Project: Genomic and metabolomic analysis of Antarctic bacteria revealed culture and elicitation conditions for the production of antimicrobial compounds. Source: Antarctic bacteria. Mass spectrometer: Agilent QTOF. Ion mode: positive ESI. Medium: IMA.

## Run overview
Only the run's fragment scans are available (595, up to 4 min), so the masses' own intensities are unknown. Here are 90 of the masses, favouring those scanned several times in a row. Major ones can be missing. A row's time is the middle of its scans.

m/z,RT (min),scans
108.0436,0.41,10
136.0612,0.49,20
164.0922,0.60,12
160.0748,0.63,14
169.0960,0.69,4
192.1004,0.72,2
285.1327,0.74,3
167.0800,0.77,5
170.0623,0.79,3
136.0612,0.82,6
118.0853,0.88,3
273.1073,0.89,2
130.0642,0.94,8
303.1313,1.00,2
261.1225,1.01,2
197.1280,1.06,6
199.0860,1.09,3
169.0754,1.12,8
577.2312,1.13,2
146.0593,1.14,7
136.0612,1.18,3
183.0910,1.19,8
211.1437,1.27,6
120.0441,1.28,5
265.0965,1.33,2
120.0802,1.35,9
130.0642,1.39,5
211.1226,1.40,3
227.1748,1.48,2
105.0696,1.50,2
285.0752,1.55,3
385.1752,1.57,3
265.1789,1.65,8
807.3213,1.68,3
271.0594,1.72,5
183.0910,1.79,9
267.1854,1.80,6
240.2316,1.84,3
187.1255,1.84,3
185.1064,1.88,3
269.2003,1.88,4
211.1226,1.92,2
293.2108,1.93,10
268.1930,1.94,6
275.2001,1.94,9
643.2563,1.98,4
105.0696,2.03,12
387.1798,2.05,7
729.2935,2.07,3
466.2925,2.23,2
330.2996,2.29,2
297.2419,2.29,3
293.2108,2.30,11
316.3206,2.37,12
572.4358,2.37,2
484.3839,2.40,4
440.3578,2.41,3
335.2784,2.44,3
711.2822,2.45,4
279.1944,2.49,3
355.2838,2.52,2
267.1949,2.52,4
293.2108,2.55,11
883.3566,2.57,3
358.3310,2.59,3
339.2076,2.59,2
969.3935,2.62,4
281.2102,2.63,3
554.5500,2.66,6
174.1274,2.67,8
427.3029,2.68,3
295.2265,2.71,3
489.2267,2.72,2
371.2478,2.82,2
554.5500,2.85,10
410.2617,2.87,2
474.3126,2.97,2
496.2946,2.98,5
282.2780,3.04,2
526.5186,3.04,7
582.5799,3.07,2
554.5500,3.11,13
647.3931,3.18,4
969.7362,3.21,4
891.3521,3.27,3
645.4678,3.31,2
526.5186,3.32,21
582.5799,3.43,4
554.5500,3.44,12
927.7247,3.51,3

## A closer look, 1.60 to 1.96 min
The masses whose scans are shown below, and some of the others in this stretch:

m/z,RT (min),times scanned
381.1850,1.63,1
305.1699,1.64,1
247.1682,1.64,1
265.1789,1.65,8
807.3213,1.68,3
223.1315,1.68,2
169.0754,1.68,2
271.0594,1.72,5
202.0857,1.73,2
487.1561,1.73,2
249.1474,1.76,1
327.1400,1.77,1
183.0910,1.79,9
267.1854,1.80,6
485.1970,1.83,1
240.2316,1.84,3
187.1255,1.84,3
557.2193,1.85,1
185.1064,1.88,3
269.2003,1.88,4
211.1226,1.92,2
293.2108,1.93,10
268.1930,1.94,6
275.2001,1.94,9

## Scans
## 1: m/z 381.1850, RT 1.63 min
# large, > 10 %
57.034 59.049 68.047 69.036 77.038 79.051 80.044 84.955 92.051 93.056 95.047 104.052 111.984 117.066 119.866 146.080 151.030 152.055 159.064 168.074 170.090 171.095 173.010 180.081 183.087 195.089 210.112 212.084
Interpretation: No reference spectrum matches. Formula: undetermined. Small ions: 146.080 C6H12NO3+, 59.049 C3H7O+, 57.034 C3H5O+.

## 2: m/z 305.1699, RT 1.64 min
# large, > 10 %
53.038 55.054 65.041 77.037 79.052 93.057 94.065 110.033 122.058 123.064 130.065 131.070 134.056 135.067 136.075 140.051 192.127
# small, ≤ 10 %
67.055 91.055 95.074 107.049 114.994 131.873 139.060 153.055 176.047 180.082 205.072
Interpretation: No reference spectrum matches. Tentative formulas, best first: C13H25N2O6+, score 0.31. Small ions: 130.065 C9H8N+, 110.033 C4H4N3O+, 94.065 C6H8N+, 67.055 C5H7+, 55.054 C4H7+.

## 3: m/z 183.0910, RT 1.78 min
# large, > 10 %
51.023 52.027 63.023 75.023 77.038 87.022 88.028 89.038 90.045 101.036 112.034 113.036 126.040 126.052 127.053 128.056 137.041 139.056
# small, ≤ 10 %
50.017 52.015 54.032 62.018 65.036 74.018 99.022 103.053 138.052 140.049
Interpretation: Likely formula C12H10N2 ([M+H]+, ion C12H11N2+). This scan alone may not settle the call.
Peak formulas, by exact mass:
  51.023 = C4H3+
  63.023 = C5H3+
  77.038 = C6H5+
  89.038 = C7H5+ (C5H6N2 lost)
  103.053 = C8H7+ (C4H4N2 lost)
  127.053 = C10H7+ (C2H4N2 lost)
  140.049 = C10H6N+ (C2H5N lost)
Ranked candidates for C12H10N2 [M+H]+:
  5,10-dihydrophenazine, c1ccc2c(c1)Nc1ccccc1N2, p=0.07
  9H-carbazol-3-amine, Nc1ccc2[nH]c3ccccc3c2c1, p=0.05
  something else, p=0.88

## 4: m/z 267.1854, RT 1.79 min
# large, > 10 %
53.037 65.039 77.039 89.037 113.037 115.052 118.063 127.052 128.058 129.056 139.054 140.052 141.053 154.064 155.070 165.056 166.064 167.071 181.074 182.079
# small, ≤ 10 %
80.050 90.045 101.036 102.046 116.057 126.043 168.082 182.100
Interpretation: Likely calcium adduct ion: CaC14H29NO+.

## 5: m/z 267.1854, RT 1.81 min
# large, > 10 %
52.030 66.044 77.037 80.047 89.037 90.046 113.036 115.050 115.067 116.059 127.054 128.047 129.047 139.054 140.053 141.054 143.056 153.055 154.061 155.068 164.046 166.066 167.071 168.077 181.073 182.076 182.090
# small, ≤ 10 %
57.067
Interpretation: Likely calcium adduct ion: CaC14H29NO+.

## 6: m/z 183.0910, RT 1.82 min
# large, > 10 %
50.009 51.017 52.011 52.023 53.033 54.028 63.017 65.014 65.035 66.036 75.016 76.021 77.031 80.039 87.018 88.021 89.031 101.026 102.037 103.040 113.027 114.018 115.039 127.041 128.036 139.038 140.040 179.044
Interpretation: Ion formula C12H11N2+; adduct and structure open. This scan alone may not settle the call. Some main peaks are unassigned, so the spectrum may be mixed.

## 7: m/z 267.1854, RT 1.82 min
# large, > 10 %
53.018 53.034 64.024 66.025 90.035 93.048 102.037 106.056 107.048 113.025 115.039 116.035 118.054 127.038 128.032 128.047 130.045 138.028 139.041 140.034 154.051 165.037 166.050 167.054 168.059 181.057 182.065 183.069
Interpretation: Best ion formula, uncertain: C18H23N2+. This scan alone may not settle the call. Some main peaks are unassigned, so the spectrum may be mixed.

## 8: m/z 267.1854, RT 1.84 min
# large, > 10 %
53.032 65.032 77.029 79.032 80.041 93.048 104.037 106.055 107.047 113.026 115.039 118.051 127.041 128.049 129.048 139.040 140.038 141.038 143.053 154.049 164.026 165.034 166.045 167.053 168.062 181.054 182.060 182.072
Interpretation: Best ion formula, uncertain: C18H23N2+. This scan alone may not settle the call. Some main peaks are unassigned, so the spectrum may be mixed.

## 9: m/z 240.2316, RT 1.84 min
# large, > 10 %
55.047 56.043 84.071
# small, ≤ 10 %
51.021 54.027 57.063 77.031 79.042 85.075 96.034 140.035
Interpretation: Ion formula C15H30NO+; adduct and structure open. This scan alone may not settle the call. Some main peaks are unassigned, so the spectrum may be mixed.

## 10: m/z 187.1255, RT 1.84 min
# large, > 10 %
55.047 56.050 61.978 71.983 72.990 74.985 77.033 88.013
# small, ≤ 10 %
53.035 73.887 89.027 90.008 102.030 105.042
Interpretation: Best ion formula, uncertain: C9H19N2S+. This scan alone may not settle the call. Some main peaks are unassigned, so the spectrum may be mixed.

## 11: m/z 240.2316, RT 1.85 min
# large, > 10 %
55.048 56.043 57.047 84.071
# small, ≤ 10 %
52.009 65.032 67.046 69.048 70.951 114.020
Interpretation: Ion formula C15H30NO+; adduct and structure open. This scan alone may not settle the call. Some main peaks are unassigned, so the spectrum may be mixed.

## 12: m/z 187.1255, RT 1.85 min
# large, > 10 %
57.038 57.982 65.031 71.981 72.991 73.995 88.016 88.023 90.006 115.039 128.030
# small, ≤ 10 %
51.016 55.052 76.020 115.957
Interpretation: Best ion formula, uncertain: C9H19N2S+. This scan alone may not settle the call. Some main peaks are unassigned, so the spectrum may be mixed.

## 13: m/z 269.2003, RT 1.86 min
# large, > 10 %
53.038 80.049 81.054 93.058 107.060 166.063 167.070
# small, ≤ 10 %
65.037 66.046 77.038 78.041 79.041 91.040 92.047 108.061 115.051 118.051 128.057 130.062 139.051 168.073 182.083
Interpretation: [M+H]+ of C18H24N2, probably 6PPD, CC(C)CC(C)Nc1ccc(Nc2ccccc2)cc1. Likely class: Organonitrogen compounds.
Peak formulas, by exact mass:
  53.038 = C4H5+
  65.037 = C5H5+
  77.038 = C6H5+ phenyl
  80.049 = C5H6N+
  107.060 = C6H7N2+
Ranked candidates for C18H24N2 [M+H]+:
  6PPD, CC(C)CC(C)Nc1ccc(Nc2ccccc2)cc1, p=0.89
  4-N-hexan-2-yl-1-N-phenylbenzene-1,4-diamine, CCCCC(C)Nc1ccc(Nc2ccccc2)cc1, p=0.04
  something else, p=0.07

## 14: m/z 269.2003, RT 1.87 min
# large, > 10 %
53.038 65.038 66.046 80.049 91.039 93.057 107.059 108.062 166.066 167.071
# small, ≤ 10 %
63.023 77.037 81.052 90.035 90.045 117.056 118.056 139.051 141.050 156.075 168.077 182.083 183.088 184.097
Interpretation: [M+H]+ of C18H24N2, probably 6PPD, CC(C)CC(C)Nc1ccc(Nc2ccccc2)cc1. Likely class: Organonitrogen compounds.
Peak formulas, by exact mass:
  53.038 = C4H5+
  65.038 = C5H5+
  80.049 = C5H6N+
  90.035 = C6H4N+
  107.059 = C6H7N2+
Ranked candidates for C18H24N2 [M+H]+:
  6PPD, CC(C)CC(C)Nc1ccc(Nc2ccccc2)cc1, p=0.89
  4-N-hexan-2-yl-1-N-phenylbenzene-1,4-diamine, CCCCC(C)Nc1ccc(Nc2ccccc2)cc1, p=0.04
  something else, p=0.07

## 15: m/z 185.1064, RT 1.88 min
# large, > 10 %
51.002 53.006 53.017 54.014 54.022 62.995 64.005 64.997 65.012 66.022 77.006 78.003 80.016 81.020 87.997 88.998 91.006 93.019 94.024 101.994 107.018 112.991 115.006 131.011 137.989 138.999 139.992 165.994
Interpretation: Best ion formula, uncertain: C12H13N2+. This scan alone may not settle the call. Some main peaks are unassigned, so the spectrum may be mixed.

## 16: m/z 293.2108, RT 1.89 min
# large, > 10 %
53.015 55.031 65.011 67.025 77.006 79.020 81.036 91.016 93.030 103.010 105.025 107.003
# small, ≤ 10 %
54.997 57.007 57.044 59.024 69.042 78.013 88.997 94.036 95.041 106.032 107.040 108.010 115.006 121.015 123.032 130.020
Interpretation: Ion formula C18H29O3+; adduct and structure open. This scan alone may not settle the call. Some main peaks are unassigned, so the spectrum may be mixed.

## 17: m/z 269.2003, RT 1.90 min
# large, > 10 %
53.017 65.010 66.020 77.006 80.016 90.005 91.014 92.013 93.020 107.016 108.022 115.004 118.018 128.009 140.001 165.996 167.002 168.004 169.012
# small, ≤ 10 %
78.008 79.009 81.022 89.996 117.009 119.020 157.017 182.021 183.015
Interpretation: Ion formula C18H25N2+; adduct and structure open. This scan alone may not settle the call. Some main peaks are unassigned, so the spectrum may be mixed.

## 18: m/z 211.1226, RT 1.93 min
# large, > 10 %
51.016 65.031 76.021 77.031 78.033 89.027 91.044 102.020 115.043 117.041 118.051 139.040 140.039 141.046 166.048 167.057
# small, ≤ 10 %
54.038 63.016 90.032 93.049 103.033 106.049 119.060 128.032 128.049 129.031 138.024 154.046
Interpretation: Best ion formula, uncertain: C14H15N2+. This scan alone may not settle the call. Some main peaks are unassigned, so the spectrum may be mixed.

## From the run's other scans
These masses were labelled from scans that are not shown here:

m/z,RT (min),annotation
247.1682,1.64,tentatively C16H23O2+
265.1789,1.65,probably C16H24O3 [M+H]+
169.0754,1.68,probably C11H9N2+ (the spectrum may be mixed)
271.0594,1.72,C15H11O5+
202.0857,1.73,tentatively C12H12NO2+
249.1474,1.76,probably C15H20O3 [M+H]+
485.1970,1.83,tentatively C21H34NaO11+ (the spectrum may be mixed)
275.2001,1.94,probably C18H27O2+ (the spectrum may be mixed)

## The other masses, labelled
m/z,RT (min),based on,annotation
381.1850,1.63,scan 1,no label
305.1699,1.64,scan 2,no label
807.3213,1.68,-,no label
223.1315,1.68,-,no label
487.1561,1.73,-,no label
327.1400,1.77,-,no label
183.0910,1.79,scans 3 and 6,probably C12H10N2 [M+H]+
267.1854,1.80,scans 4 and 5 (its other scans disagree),probably a calcium adduct ion
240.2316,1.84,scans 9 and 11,probably C15H30NO+ (the spectrum may be mixed)
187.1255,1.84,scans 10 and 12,tentatively C9H19N2S+ (the spectrum may be mixed)
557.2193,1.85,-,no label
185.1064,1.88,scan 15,tentatively C12H13N2+ (the spectrum may be mixed)
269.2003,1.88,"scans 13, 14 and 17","likely 6PPD, C18H24N2 [M+H]+, usually a lab contaminant"
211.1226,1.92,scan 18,tentatively C14H15N2+ (the spectrum may be mixed)
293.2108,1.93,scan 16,probably C18H29O3+ (the spectrum may be mixed)
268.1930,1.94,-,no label